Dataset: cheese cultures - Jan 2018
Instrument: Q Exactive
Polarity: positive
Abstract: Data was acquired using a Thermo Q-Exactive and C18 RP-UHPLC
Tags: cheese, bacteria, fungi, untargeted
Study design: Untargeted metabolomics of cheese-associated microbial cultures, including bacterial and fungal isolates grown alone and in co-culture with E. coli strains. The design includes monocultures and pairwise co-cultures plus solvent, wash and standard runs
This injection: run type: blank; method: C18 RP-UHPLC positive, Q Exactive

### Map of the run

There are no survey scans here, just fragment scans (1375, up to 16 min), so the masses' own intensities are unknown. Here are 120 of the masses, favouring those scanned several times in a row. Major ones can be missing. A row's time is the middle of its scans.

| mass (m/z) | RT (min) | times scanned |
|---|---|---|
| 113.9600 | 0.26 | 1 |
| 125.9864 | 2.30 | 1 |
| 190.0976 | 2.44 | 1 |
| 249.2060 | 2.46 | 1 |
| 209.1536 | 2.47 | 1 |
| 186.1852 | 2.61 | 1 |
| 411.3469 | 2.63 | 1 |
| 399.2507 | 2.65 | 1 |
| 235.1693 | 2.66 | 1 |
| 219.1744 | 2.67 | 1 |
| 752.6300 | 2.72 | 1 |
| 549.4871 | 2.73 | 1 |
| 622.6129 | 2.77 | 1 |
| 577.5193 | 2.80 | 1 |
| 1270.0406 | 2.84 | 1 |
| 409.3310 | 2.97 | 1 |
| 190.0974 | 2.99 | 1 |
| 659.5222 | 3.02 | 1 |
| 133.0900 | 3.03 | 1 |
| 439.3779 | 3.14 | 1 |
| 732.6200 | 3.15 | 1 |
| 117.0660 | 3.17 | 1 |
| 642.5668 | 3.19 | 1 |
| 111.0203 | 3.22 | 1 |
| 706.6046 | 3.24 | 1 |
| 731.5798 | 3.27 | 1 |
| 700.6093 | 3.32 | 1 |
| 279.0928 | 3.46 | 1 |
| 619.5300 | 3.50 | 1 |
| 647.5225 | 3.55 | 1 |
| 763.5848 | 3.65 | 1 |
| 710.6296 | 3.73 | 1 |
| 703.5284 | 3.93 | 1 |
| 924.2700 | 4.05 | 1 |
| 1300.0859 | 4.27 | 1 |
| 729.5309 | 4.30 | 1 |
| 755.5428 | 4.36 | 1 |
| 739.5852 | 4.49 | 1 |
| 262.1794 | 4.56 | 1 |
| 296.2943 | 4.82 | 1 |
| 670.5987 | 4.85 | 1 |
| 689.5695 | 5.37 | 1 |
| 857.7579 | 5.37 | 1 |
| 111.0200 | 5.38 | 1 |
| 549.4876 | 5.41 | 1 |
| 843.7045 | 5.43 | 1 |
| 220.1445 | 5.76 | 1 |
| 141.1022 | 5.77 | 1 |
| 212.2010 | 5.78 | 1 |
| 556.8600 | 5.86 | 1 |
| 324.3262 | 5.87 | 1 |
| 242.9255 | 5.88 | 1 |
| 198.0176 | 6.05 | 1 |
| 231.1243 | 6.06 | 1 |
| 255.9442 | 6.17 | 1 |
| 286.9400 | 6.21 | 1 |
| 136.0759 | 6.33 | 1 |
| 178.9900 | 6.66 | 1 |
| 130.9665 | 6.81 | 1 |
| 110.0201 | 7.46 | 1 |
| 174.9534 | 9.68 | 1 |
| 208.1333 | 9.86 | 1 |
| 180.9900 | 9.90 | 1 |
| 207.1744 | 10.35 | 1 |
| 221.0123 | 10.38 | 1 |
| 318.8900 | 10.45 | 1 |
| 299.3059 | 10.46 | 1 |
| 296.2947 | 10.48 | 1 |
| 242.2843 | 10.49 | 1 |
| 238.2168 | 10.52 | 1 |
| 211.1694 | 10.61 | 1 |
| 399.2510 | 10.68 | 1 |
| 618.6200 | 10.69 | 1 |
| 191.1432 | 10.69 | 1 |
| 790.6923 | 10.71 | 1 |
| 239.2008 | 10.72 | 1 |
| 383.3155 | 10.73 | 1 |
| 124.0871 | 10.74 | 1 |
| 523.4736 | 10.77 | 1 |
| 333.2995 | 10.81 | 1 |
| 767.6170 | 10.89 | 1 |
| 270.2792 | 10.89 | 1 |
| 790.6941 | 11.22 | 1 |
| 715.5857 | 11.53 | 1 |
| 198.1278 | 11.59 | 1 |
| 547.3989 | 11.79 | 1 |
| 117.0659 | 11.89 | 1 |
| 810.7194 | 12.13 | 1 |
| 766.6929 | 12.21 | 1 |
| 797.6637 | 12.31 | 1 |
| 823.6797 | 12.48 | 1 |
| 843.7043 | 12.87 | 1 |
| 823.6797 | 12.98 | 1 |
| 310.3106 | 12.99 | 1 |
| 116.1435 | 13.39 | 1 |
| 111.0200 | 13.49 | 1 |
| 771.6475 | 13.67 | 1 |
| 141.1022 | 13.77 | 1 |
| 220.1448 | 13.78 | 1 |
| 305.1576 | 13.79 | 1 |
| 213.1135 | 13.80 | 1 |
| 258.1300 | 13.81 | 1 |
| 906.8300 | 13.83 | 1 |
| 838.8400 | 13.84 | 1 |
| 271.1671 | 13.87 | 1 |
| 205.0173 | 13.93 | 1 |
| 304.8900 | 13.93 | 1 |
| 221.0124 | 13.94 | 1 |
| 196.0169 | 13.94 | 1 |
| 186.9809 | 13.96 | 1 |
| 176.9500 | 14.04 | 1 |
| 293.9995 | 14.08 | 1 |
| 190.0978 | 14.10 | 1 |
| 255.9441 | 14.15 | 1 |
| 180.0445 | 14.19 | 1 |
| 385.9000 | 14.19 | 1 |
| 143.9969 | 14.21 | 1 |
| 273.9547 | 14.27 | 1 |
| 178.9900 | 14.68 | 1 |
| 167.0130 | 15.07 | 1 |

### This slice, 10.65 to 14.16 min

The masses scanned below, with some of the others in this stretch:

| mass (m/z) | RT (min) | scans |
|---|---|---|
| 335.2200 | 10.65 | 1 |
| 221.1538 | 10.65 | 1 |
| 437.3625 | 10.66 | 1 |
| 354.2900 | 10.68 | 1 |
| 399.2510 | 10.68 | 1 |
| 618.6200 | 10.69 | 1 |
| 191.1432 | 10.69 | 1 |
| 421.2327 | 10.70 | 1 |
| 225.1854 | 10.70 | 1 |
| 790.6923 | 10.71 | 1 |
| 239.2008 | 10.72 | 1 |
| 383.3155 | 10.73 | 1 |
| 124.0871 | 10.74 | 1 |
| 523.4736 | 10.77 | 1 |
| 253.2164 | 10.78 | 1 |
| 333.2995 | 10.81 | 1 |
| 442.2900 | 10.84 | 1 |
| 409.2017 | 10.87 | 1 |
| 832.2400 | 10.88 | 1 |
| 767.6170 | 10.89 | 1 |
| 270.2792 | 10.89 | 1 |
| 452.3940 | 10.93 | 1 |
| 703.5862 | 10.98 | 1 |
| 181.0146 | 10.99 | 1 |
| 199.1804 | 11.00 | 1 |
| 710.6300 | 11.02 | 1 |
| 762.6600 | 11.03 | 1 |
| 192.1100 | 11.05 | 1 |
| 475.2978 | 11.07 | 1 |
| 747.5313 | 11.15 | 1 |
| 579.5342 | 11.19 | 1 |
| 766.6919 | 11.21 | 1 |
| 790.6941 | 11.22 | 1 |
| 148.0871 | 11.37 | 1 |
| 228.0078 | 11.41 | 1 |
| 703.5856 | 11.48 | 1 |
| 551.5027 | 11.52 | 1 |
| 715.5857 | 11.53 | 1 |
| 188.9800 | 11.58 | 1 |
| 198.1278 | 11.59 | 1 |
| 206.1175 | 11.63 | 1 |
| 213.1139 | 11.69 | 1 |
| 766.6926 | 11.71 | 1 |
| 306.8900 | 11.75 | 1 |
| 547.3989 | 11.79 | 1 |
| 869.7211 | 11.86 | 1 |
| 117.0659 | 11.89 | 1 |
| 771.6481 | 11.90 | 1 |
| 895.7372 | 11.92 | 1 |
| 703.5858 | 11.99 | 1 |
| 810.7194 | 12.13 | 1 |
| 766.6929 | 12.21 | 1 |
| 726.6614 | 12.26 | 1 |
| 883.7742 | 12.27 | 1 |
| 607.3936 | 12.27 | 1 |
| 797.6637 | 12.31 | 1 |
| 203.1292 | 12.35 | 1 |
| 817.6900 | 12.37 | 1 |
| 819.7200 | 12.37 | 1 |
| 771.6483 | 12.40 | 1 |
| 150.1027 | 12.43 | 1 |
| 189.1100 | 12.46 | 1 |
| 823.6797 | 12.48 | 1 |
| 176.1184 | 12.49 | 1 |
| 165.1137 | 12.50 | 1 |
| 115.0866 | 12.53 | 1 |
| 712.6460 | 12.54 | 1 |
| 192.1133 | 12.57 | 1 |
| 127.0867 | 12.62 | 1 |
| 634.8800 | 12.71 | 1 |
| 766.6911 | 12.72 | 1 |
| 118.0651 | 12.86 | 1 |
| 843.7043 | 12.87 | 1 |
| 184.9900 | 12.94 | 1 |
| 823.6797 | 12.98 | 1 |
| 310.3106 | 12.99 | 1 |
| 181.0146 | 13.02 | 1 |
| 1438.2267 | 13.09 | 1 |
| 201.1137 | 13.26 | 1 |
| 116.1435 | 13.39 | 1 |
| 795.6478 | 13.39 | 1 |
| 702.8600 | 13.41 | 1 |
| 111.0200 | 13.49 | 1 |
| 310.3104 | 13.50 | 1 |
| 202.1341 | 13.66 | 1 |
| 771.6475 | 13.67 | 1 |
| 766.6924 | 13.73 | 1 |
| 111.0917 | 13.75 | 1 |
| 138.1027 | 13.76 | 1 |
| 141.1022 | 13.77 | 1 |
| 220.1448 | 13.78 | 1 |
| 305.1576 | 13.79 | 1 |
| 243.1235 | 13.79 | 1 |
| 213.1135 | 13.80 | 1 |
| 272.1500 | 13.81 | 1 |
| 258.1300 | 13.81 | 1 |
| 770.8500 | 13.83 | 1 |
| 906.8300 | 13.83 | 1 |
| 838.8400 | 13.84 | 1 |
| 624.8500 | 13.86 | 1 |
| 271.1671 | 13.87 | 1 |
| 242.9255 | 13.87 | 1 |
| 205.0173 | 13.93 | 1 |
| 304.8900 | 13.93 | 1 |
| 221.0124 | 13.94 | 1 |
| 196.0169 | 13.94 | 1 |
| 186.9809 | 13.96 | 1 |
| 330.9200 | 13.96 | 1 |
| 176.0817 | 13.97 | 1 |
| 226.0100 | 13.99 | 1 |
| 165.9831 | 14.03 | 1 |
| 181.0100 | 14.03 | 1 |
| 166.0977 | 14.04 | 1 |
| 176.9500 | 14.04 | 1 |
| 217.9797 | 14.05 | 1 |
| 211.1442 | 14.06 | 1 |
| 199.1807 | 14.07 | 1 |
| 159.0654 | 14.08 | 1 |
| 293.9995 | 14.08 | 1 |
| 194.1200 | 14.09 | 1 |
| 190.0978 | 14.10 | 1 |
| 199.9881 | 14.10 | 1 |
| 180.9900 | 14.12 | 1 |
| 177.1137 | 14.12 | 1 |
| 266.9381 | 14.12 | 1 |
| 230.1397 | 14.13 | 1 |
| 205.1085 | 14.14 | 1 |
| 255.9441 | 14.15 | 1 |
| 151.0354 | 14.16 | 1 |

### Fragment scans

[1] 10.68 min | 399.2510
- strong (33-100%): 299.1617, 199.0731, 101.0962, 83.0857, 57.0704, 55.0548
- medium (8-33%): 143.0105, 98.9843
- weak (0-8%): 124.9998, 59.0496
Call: Tri(butoxyethyl)phosphate, CCCCOCCOP(=O)(OCCOCCCC)OCCOCCCC or a close isomer (C18H39O7P, [M+H]+). Likely class: Organic phosphoric acids and derivatives.
Assigned peaks:
  55.0548 C4H7+
  57.0704 C4H9+
  59.0496 C3H7O+
  83.0857 C6H11+
  98.9843 H4O4P+
  101.0962 C6H13O+
  124.9998 C2H6O4P+
  143.0105 C2H8O5P+
  199.0731 C6H16O5P+
  299.1617 C12H28O6P+ (loss of C6H12O)
Ranked candidates for C18H39O7P [M+H]+:
  Tri(butoxyethyl)phosphate, CCCCOCCOP(=O)(OCCOCCCC)OCCOCCCC, p=48%
  other, p=52%

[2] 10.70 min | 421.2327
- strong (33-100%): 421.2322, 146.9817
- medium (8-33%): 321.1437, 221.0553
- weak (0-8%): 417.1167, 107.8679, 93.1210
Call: Elutes with scan 1, and together they fit one molecule, C18H39O7P, as [M+H]+ there and [M+Na]+ here. The ion is then C18H39NaO7P+.
Assigned peaks:
  146.9817 C2H5NaO4P+
  221.0553 C6H15NaO5P+
  321.1437 C12H27NaO6P+ (loss of C6H12O)
  421.2322 C18H39NaO7P+ precursor

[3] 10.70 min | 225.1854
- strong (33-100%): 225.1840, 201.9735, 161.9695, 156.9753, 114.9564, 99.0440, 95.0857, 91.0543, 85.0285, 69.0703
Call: Ion formula probably C14H25O2+.

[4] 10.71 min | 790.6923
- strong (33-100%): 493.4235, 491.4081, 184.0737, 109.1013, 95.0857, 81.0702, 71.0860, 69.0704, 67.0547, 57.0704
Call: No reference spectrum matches. Formula: undetermined. Fragments with one fitting formula: 109.1013 C8H13+, 95.0857 C7H11+, 81.0702 C6H9+, 71.0860 C5H11+, 69.0704 C5H9+, 67.0547 C5H7+, 57.0704 C4H9+.

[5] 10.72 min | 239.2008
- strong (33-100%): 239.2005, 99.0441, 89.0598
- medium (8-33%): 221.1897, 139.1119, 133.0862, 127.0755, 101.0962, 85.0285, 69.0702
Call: The ion is C15H27O2+.
Assigned peaks:
  69.0702 C5H9+ (loss of C10H18O2)
  85.0285 C4H5O2+ (loss of C11H22)
  99.0441 C5H7O2+ (loss of C10H20)
  101.0962 C6H13O+ (loss of C9H14O)
  127.0755 C7H11O2+ (loss of C8H16)
  139.1119 C9H15O+ (loss of C6H12O)
  221.1897 C15H25O+ (loss of H2O)
  239.2005 C15H27O2+ precursor

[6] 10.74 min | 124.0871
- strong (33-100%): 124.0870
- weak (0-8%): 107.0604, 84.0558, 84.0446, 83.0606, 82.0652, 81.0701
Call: The ion is C6H10N3+. Likely class: Diazines.
Assigned peaks:
  82.0652 C5H8N+ (loss of CH2N2)
  83.0606 C4H7N2+ (loss of C2H3N)
  84.0558 C3H6N3+ (loss of C3H4)
  107.0604 C6H7N2+ (loss of NH3)
  124.0870 C6H10N3+ precursor

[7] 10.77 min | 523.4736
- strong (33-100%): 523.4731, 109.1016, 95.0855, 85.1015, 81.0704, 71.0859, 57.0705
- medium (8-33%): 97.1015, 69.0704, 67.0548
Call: Ion C33H63O4+, likely [M+H-H2O]+ of C33H64O5; structure open. Likely class: Glycerolipids.
Assigned peaks:
  57.0705 C4H9+
  67.0548 C5H7+
  69.0704 C5H9+
  71.0859 C5H11+
  81.0704 C6H9+
  85.1015 C6H13+
  95.0855 C7H11+
  97.1015 C7H13+
  109.1016 C8H13+
  523.4731 C33H63O4+ precursor

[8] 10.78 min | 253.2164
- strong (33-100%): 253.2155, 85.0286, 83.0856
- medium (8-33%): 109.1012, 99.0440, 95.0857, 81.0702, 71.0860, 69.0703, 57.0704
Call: The ion is C16H29O2+.
Assigned peaks:
  57.0704 C4H9+ (loss of C12H20O2)
  69.0703 C5H9+ (loss of C11H20O2)
  71.0860 C5H11+ (loss of C11H18O2)
  81.0702 C6H9+ (loss of C10H20O2)
  83.0856 C6H11+ (loss of C10H18O2)
  85.0286 C4H5O2+ (loss of C12H24)
  95.0857 C7H11+ (loss of C9H18O2)
  99.0440 C5H7O2+ (loss of C11H22)
  109.1012 C8H13+ (loss of C8H16O2)
  253.2155 C16H29O2+ precursor

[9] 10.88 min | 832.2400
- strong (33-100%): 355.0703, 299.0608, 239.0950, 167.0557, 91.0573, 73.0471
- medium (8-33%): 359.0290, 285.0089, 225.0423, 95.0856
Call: Reads as siloxane background ion.

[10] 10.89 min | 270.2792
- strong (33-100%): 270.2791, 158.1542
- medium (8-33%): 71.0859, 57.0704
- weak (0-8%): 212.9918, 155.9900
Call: Ion C17H36NO+, likely [M+H]+ of C17H35NO; structure open.
Assigned peaks:
  57.0704 C4H9+
  71.0859 C5H11+ (loss of C12H25NO)
  158.1542 C9H20NO+ (loss of C8H16)
  270.2791 C17H36NO+ precursor
Ranked candidates for C17H35NO [M+H]+:
  N,N-bis(2-ethylhexyl)formamide, CCCCC(CC)CN(C=O)CC(CC)CCCC, p=16%
  N,N-dioctylformamide, CCCCCCCCN(C=O)CCCCCCCC, p=6%
  N-octylnonanamide, CCCCCCCCNC(=O)CCCCCCCC, p=4%
  other, p=74%

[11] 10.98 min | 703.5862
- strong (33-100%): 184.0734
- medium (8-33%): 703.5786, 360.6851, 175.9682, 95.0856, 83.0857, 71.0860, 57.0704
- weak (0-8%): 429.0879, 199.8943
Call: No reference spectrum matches. Formula: undetermined. Fragments with one fitting formula: 95.0856 C7H11+, 83.0857 C6H11+, 71.0860 C5H11+, 57.0704 C4H9+.

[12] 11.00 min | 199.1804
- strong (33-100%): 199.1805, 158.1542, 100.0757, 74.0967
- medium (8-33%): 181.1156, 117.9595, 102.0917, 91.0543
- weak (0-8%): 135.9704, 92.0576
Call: The ion is C11H23N2O+. Likely class: Organic carbonic acids and derivatives.
Assigned peaks:
  74.0967 C4H12N+ (loss of C7H11NO)
  91.0543 C7H7+
  100.0757 C5H10NO+ (loss of C6H13N)
  102.0917 C5H12NO+ (loss of C6H11N)
  158.1542 C9H20NO+ (loss of C2H3N)
  199.1805 C11H23N2O+ precursor

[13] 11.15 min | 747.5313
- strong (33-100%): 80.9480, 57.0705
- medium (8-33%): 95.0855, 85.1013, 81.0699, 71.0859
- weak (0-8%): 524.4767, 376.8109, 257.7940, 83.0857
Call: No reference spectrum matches. Formula: undetermined. Fragments with one fitting formula: 95.0855 C7H11+, 85.1013 C6H13+, 83.0857 C6H11+, 81.0699 C6H9+, 71.0859 C5H11+, 57.0705 C4H9+.

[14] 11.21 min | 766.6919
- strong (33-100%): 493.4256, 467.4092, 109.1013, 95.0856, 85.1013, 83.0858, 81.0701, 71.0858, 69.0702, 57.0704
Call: Level 3: TG 44:1 | C47H88O6 | [M+NH4]+.
Assigned peaks:
  57.0704 C4H9+
  69.0702 C5H9+
  71.0858 C5H11+
  81.0701 C6H9+
  83.0858 C6H11+
  85.1013 C6H13+
  95.0856 C7H11+
  109.1013 C8H13+
  467.4092 C29H55O4+
  493.4256 C31H57O4+

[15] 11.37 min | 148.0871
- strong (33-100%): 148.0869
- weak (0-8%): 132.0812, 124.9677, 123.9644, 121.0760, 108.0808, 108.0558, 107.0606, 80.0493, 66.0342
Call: The ion is C8H10N3+.
Assigned peaks:
  66.0342 C4H4N+ (loss of C4H6N2)
  80.0493 C5H6N+ (loss of C3H4N2)
  107.0606 C6H7N2+ (loss of C2H3N)
  108.0558 C5H6N3+ (loss of C3H4)
  108.0808 C7H10N+ (loss of CN2)
  121.0760 C7H9N2+ (loss of HCN)
  148.0869 C8H10N3+ precursor

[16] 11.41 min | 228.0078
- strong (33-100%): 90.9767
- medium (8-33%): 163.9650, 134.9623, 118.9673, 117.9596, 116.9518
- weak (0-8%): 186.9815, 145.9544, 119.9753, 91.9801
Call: Reads as inorganic or metal-containing ion.

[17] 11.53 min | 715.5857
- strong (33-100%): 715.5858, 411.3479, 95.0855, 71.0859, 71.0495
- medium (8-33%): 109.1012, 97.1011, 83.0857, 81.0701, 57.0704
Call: Ion C43H80NaO6+, likely [M+Na]+ of C43H80O6; structure open.
Assigned peaks:
  57.0704 C4H9+
  71.0495 C4H7O+
  71.0859 C5H11+
  81.0701 C6H9+
  83.0857 C6H11+
  95.0855 C7H11+
  97.1011 C7H13+
  109.1012 C8H13+
  411.3479 C25H47O4+
  715.5858 C43H80NaO6+ precursor

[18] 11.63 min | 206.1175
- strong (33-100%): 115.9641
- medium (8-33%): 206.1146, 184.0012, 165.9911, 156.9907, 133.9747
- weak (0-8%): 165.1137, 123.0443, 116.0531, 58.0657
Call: Ion formula probably C12H16NO2+. This spectrum alone may not be enough to confirm it. Much of the strong signal is not assigned to this ion.

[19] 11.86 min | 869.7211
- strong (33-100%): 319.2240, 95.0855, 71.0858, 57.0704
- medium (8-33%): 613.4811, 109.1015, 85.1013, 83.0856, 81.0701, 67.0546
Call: Ion formula probably C53H98NaO7+.
Assigned peaks:
  57.0704 C4H9+
  67.0546 C5H7+
  71.0858 C5H11+
  81.0701 C6H9+
  83.0856 C6H11+
  85.1013 C6H13+
  95.0855 C7H11+
  109.1015 C8H13+
  319.2240 C18H32NaO3+
  613.4811 C37H66NaO5+

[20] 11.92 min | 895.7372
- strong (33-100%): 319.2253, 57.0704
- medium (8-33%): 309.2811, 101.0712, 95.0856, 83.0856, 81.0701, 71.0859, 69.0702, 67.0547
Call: Ion formula probably C55H100NaO7+.
Assigned peaks:
  57.0704 C4H9+
  67.0547 C5H7+
  69.0702 C5H9+
  71.0859 C5H11+
  81.0701 C6H9+
  83.0856 C6H11+
  95.0856 C7H11+

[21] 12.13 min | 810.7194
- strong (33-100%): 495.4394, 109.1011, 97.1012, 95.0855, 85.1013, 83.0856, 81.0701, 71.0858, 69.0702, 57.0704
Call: Ion formula probably C49H96NO7+.
Assigned peaks:
  57.0704 C4H9+
  69.0702 C5H9+
  71.0858 C5H11+
  81.0701 C6H9+
  83.0856 C6H11+
  85.1013 C6H13+
  95.0855 C7H11+
  97.1012 C7H13+
  109.1011 C8H13+
  495.4394 C31H59O4+

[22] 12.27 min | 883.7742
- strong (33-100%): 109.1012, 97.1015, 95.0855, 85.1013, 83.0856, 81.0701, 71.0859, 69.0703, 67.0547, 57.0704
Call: Ion C55H104NaO6+, likely [M+Na]+ of C55H104O6; structure open.
Assigned peaks:
  57.0704 C4H9+
  67.0547 C5H7+
  69.0703 C5H9+
  71.0859 C5H11+
  81.0701 C6H9+
  83.0856 C6H11+
  85.1013 C6H13+
  95.0855 C7H11+
  97.1015 C7H13+
  109.1012 C8H13+

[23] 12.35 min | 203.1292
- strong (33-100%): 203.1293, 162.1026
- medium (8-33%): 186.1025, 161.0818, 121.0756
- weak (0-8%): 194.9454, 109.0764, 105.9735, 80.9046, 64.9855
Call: The ion is C11H15N4+.
Assigned peaks:
  109.0764 C6H9N2+ (loss of C5H6N2)
  121.0756 C7H9N2+ (loss of C4H6N2)
  161.0818 C8H9N4+ (loss of C3H6)
  162.1026 C9H12N3+ (loss of C2H3N)
  186.1025 C11H12N3+ (loss of NH3)
  203.1293 C11H15N4+ precursor

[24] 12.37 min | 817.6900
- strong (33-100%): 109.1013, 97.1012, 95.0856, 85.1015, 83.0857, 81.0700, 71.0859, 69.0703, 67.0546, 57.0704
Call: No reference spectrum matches. Formula: undetermined. Fragments with one fitting formula: 109.1013 C8H13+, 97.1012 C7H13+, 95.0856 C7H11+, 85.1015 C6H13+, 83.0857 C6H11+, 81.0700 C6H9+, 71.0859 C5H11+, 69.0703 C5H9+, 67.0546 C5H7+, 57.0704 C4H9+.

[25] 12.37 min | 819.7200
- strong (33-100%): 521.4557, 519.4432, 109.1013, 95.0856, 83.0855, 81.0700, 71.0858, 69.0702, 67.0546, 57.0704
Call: Ion formula probably C50H95N2O6+. This ion alone may not settle the call.
Assigned peaks:
  57.0704 C4H9+
  67.0546 C5H7+
  69.0702 C5H9+
  71.0858 C5H11+
  81.0700 C6H9+
  83.0855 C6H11+
  95.0856 C7H11+
  109.1013 C8H13+
  519.4432 C33H59O4+

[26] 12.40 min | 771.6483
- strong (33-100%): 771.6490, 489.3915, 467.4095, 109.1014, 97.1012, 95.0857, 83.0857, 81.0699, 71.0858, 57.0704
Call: Ion C47H88NaO6+, likely [M+Na]+ of C47H88O6; structure open.
Assigned peaks:
  57.0704 C4H9+
  71.0858 C5H11+
  81.0699 C6H9+
  83.0857 C6H11+
  95.0857 C7H11+
  97.1012 C7H13+
  109.1014 C8H13+
  771.6490 C47H88NaO6+ precursor

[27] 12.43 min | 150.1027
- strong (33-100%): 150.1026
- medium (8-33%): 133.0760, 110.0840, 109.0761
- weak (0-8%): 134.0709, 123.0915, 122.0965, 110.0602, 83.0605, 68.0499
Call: The ion is C8H12N3+.
Assigned peaks:
  68.0499 C4H6N+ (loss of C4H6N2)
  83.0605 C4H7N2+ (loss of C4H5N)
  109.0761 C6H9N2+ (loss of C2H3N)
  123.0915 C7H11N2+ (loss of HCN)
  133.0760 C8H9N2+ (loss of NH3)
  134.0709 C7H8N3+ (loss of CH4)
  150.1026 C8H12N3+ precursor

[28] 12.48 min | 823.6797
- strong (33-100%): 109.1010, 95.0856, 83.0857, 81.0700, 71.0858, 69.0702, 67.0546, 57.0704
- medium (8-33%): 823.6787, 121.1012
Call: Ion formula probably C51H92NaO6+.
Assigned peaks:
  57.0704 C4H9+
  67.0546 C5H7+
  69.0702 C5H9+
  71.0858 C5H11+
  81.0700 C6H9+
  83.0857 C6H11+
  95.0856 C7H11+
  109.1010 C8H13+
  121.1012 C9H13+
  823.6787 C51H92NaO6+ precursor

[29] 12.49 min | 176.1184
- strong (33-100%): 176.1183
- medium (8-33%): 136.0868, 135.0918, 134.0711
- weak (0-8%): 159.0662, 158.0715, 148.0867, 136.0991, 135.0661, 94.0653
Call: The ion is C10H14N3+.
Assigned peaks:
  94.0653 C6H8N+ (loss of C4H6N2)
  134.0711 C7H8N3+ (loss of C3H6)
  135.0918 C8H11N2+ (loss of C2H3N)
  136.0868 C7H10N3+ (loss of C3H4)
  136.0991 C8H12N2+•
  148.0867 C8H10N3+ (loss of C2H4)
  176.1183 C10H14N3+ precursor

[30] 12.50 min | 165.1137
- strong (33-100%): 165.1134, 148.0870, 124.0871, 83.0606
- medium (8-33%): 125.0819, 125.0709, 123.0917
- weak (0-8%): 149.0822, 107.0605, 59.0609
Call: The ion is C8H13N4+.
Assigned peaks:
  59.0609 C2H7N2+ (loss of C6H6N2)
  83.0606 C4H7N2+ (loss of C4H6N2)
  107.0605 C6H7N2+ (loss of C2H6N2)
  123.0917 C7H11N2+ (loss of CH2N2)
  124.0871 C6H10N3+ (loss of C2H3N)
  125.0819 C5H9N4+ (loss of C3H4)
  148.0870 C8H10N3+ (loss of NH3)
  149.0822 C7H9N4+ (loss of CH4)
  165.1134 C8H13N4+ precursor

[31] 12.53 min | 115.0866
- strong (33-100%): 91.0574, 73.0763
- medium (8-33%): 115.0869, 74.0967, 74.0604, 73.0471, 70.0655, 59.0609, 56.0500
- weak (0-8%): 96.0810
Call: Ion C5H11N2O+, likely [M+H]+ of C5H10N2O; structure open.
Assigned peaks:
  56.0500 C3H6N+ (loss of C2H5NO)
  59.0609 C2H7N2+ (loss of C3H4O)
  70.0655 C4H8N+ (loss of CH3NO)
  73.0763 C3H9N2+ (loss of C2H2O)
  74.0604 C3H8NO+ (loss of C2H3N)
  115.0869 C5H11N2O+ precursor

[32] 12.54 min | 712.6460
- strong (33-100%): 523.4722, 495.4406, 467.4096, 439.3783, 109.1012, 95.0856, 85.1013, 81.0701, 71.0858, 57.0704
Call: Lipid: TG 40:0 (C43H82O6, [M+NH4]+).
Assigned peaks:
  57.0704 C4H9+
  71.0858 C5H11+
  81.0701 C6H9+
  85.1013 C6H13+
  95.0856 C7H11+
  109.1012 C8H13+
  439.3783 C27H51O4+
  467.4096 C29H55O4+
  495.4406 C31H59O4+
  523.4722 C33H63O4+ (loss of C10H23NO2)

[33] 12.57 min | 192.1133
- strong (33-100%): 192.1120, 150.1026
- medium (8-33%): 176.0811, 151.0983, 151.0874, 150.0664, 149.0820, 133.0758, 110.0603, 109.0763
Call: The ion is C10H14N3O+.
Assigned peaks:
  109.0763 C6H9N2+ (loss of C4H5NO)
  110.0603 C6H8NO+ (loss of C4H6N2)
  133.0758 C8H9N2+ (loss of C2H5NO)
  150.0664 C7H8N3O+ (loss of C3H6)
  150.1026 C8H12N3+ (loss of C2H2O)
  151.0874 C8H11N2O+ (loss of C2H3N)
  151.0983 C9H13NO+•
  176.0811 C9H10N3O+ (loss of CH4)
  192.1120 C10H14N3O+ precursor

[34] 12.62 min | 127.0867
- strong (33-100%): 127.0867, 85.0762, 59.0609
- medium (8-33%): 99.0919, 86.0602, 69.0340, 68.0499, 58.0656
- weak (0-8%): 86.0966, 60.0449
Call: Ion C6H11N2O+, likely [M+H]+ of C6H10N2O; structure open.
Assigned peaks:
  58.0656 C3H8N+ (loss of C3H3NO)
  59.0609 C2H7N2+ (loss of C4H4O)
  60.0449 C2H6NO+ (loss of C4H5N)
  68.0499 C4H6N+ (loss of C2H5NO)
  69.0340 C4H5O+ (loss of C2H6N2)
  85.0762 C4H9N2+ (loss of C2H2O)
  86.0602 C4H8NO+ (loss of C2H3N)
  99.0919 C5H11N2+ (loss of CO)
  127.0867 C6H11N2O+ precursor
Ranked candidates for C6H10N2O [M+H]+:
  2,4-dimethyl-4,5-dihydro-1H-pyrimidin-6-one, CC1=NC(C)CC(=O)N1, p=29%
  2-methyl-1,4,5,6-tetrahydro-1,3-diazepin-7-one, CC1=NCCCC(=O)N1, p=6%
  other, p=65%

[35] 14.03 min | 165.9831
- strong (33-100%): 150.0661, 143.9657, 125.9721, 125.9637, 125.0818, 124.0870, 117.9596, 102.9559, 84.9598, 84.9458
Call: Reads as inorganic or metal-containing ion.

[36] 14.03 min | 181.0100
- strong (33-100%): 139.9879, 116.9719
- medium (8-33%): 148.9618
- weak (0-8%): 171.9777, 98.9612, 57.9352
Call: Reads as inorganic or metal-containing ion.

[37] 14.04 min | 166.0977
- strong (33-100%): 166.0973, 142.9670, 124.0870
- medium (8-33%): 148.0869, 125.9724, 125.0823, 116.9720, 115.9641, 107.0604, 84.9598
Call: Ion C8H12N3O+, likely [M+H]+ of C8H11N3O; structure open.

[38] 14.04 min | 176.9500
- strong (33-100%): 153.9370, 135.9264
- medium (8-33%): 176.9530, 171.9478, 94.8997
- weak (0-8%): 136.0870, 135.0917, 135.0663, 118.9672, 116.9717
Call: Reads as inorganic or metal-containing ion.

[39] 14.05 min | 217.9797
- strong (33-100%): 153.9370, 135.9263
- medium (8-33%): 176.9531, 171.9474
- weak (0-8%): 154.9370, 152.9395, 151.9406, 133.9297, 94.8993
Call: Reads as inorganic or metal-containing ion.

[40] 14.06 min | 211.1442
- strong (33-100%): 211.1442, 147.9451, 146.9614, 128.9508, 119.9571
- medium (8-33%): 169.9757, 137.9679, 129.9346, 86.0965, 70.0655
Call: Ion formula probably C11H19N2O2+. Much of the strong signal is not assigned to this ion.

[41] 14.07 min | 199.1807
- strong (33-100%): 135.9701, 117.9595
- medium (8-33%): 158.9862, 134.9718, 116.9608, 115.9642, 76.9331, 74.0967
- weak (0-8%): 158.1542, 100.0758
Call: Ion formula probably C11H23N2O+. Much of the strong signal is not assigned to this ion.

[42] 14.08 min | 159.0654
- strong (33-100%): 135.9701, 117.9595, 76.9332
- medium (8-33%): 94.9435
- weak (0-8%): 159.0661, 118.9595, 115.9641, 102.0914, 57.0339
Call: Reads as inorganic or metal-containing ion.

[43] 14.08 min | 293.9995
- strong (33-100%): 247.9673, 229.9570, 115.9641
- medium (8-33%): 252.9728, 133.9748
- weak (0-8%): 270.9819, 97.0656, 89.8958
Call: Reads as inorganic or metal-containing ion.

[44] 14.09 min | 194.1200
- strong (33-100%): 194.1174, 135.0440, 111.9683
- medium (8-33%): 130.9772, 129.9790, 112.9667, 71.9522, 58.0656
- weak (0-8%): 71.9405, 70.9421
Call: Ion C11H16NO2+, likely [M+H]+ of C11H15NO2; structure open.

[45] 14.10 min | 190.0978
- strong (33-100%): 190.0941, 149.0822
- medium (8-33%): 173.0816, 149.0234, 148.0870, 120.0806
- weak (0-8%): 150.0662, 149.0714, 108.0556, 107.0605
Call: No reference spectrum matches. Formula: undetermined. Mass differences fit C2H2O to 148.0870. Fragments with one fitting formula: 120.0806 C8H10N+, 107.0605 C6H7N2+.

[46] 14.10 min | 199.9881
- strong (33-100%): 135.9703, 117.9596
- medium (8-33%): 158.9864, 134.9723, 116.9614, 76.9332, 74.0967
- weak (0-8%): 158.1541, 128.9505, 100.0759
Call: Reads as inorganic or metal-containing ion.

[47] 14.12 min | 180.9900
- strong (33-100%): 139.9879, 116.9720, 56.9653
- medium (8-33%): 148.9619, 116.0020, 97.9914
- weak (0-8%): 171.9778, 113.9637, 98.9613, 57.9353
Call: Reads as inorganic or metal-containing ion.

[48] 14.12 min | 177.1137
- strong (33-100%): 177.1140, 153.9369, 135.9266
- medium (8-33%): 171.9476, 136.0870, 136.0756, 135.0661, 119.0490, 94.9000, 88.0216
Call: Ion formula probably C9H13N4+. This ion alone may not settle the call.

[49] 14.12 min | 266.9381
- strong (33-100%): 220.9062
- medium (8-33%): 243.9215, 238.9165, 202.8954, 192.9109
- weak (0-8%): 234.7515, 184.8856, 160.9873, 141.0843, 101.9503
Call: Reads as inorganic or metal-containing ion.

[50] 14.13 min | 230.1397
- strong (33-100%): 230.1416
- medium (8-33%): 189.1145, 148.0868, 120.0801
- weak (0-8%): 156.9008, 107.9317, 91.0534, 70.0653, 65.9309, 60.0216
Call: The ion is C12H16N5+. This scan alone may not settle the call.
Assigned peaks:
  70.0653 C4H8N+ (loss of C8H8N4)
  91.0534 C7H7+ (loss of C5H9N5)
  120.0801 C8H10N+ (loss of C4H6N4)
  148.0868 C8H10N3+ (loss of C4H6N2)
  189.1145 C10H13N4+ (loss of C2H3N)
  230.1416 C12H16N5+ precursor

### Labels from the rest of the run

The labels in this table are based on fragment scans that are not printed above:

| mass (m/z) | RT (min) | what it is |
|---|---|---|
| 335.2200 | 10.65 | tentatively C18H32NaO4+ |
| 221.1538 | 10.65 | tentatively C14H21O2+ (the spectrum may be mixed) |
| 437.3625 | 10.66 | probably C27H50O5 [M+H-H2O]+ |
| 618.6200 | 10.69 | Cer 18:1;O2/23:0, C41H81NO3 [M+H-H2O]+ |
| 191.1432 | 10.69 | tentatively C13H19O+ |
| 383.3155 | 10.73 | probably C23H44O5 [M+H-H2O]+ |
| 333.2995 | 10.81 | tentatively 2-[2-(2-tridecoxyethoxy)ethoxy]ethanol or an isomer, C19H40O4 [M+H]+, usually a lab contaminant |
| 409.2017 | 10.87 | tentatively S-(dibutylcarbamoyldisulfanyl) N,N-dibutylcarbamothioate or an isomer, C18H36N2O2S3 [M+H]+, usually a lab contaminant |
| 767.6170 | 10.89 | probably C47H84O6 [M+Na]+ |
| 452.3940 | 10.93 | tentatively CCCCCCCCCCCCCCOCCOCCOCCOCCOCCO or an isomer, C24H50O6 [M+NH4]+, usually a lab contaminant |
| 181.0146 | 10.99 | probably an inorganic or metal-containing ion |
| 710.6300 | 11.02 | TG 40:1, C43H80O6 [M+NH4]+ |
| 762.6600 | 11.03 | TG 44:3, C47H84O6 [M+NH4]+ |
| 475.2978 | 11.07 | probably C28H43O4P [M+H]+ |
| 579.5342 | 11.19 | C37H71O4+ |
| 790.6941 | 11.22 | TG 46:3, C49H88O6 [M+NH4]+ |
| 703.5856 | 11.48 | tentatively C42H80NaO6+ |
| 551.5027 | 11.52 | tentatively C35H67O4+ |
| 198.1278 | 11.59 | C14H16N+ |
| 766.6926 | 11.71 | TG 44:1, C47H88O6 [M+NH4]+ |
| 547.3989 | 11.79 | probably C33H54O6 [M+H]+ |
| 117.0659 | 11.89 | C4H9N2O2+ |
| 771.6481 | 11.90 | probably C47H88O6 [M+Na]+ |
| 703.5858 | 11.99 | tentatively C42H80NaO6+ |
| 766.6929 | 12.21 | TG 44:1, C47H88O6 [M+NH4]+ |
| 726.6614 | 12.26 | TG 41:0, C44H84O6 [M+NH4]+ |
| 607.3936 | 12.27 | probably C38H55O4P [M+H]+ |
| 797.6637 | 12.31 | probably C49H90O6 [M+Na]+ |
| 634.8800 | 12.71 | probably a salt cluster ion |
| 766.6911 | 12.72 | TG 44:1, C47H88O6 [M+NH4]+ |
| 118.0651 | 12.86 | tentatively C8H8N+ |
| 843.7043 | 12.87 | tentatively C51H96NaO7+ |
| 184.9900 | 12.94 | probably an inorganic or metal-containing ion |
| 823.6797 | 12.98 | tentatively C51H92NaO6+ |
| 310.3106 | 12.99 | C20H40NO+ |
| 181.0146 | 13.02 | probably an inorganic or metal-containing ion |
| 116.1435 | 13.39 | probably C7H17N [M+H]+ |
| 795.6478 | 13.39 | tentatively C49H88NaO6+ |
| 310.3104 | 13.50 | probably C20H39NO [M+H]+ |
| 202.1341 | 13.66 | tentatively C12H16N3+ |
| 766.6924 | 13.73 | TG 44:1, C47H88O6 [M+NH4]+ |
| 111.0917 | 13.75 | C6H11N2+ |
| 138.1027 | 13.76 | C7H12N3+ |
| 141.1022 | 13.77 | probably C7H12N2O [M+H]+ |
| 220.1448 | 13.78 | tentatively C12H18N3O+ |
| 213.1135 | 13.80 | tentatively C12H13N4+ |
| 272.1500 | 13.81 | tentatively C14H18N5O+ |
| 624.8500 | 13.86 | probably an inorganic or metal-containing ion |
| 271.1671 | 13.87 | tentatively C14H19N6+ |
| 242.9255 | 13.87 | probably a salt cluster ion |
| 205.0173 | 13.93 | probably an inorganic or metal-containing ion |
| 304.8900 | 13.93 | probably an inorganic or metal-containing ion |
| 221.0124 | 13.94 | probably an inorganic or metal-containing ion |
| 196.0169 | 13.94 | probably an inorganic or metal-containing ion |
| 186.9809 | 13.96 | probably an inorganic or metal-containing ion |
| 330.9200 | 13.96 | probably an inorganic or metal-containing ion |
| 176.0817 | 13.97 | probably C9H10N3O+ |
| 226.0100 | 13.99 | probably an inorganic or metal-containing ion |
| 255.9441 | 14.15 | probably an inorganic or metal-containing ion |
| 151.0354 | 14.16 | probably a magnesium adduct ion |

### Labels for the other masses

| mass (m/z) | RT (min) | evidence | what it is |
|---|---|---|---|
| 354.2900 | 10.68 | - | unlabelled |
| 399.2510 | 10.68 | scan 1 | Tri(butoxyethyl)phosphate or an isomer, C18H39O7P [M+H]+, usually a lab contaminant |
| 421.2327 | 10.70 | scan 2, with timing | probably [M+Na]+ of the molecule that gives 399.2510 (Tri(butoxyethyl)phosphate or an isomer), usually a lab contaminant |
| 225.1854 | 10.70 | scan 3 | tentatively C14H25O2+ |
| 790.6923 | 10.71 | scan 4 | unlabelled |
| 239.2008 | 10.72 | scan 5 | C15H27O2+ |
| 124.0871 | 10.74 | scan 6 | C6H10N3+ |
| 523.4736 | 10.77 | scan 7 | probably C33H64O5 [M+H-H2O]+ |
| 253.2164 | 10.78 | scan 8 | C16H29O2+ |
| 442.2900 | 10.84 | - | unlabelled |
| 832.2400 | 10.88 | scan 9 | probably a siloxane background ion |
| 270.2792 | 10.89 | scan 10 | probably C17H35NO [M+H]+ |
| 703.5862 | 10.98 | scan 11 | unlabelled |
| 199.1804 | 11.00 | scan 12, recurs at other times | C11H23N2O+ (perhaps background, or a peak's tail) |
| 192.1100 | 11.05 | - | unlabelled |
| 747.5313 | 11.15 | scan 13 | unlabelled |
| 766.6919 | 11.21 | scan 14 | TG 44:1, C47H88O6 [M+NH4]+ |
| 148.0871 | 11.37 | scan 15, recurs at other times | C8H10N3+ (perhaps background, or a peak's tail) |
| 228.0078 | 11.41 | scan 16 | probably an inorganic or metal-containing ion |
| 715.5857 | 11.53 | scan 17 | probably C43H80O6 [M+Na]+ |
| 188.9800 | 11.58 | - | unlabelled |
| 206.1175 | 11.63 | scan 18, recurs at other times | tentatively C12H16NO2+ (the spectrum may be mixed) (perhaps background, or a peak's tail) |
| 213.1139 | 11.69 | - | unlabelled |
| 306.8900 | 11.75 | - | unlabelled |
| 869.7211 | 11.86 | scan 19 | tentatively C53H98NaO7+ |
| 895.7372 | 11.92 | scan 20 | tentatively C55H100NaO7+ |
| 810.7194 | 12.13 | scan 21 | tentatively C49H96NO7+ |
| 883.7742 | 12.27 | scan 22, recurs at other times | probably C55H104O6 [M+Na]+ (perhaps background, or a peak's tail) |
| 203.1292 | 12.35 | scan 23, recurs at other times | C11H15N4+ (perhaps background, or a peak's tail) |
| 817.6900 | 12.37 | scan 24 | unlabelled |
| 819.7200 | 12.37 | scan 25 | tentatively C50H95N2O6+ |
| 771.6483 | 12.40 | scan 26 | probably C47H88O6 [M+Na]+ |
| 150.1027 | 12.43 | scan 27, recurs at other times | C8H12N3+ (perhaps background, or a peak's tail) |
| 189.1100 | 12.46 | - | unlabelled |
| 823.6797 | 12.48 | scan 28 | tentatively C51H92NaO6+ |
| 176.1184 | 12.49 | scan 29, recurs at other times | C10H14N3+ (perhaps background, or a peak's tail) |
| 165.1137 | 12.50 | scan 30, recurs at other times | C8H13N4+ (perhaps background, or a peak's tail) |
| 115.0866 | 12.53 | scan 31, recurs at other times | probably C5H10N2O [M+H]+ (perhaps background, or a peak's tail) |
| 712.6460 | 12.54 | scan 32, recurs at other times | TG 40:0, C43H82O6 [M+NH4]+ (perhaps background, or a peak's tail) |
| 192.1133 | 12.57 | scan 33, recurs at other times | C10H14N3O+ (perhaps background, or a peak's tail) |
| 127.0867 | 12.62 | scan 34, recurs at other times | probably C6H10N2O [M+H]+ (perhaps background, or a peak's tail) |
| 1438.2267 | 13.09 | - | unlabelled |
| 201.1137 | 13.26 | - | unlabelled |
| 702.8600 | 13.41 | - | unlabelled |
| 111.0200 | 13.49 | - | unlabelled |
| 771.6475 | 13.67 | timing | probably [M+Na]+ of the molecule that gives 766.6924 (TG 44:1) |
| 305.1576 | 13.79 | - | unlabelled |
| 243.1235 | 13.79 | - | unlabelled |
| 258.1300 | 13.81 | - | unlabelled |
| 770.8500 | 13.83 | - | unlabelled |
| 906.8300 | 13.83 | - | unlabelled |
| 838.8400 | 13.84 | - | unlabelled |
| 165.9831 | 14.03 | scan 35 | probably an inorganic or metal-containing ion |
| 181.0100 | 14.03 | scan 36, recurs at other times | probably an inorganic or metal-containing ion (perhaps background, or a peak's tail) |
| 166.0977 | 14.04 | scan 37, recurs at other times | probably C8H11N3O [M+H]+ (perhaps background, or a peak's tail) |
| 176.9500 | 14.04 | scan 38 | probably an inorganic or metal-containing ion |
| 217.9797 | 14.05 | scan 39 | probably an inorganic or metal-containing ion |
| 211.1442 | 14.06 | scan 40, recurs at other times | tentatively C11H19N2O2+ (the spectrum may be mixed) (perhaps background, or a peak's tail) |
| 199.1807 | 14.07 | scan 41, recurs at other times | tentatively C11H23N2O+ (the spectrum may be mixed) (perhaps background, or a peak's tail) |
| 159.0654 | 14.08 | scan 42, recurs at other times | probably an inorganic or metal-containing ion (perhaps background, or a peak's tail) |
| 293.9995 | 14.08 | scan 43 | probably an inorganic or metal-containing ion |
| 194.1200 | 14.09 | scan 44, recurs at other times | probably C11H15NO2 [M+H]+ (perhaps background, or a peak's tail) |
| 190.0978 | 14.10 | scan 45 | unlabelled |
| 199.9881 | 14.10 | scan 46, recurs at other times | probably an inorganic or metal-containing ion (perhaps background, or a peak's tail) |
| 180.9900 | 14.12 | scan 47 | probably an inorganic or metal-containing ion |
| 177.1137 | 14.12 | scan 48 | tentatively C9H13N4+ |
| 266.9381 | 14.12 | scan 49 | probably an inorganic or metal-containing ion |
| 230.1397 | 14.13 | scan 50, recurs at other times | probably C12H16N5+ (perhaps background, or a peak's tail) |
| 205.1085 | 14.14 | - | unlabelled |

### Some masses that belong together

- At 10.68 min, 2 masses probably come from one molecule, Tri(butoxyethyl)phosphate or an isomer (C18H39O7P), usually a lab contaminant: 399.2510 [M+H]+ and 421.2327 [M+Na]+.
- At 13.73 min, 2 masses probably come from one molecule, TG 44:1 (C47H88O6): 766.6924 [M+NH4]+ and 771.6475 [M+Na]+.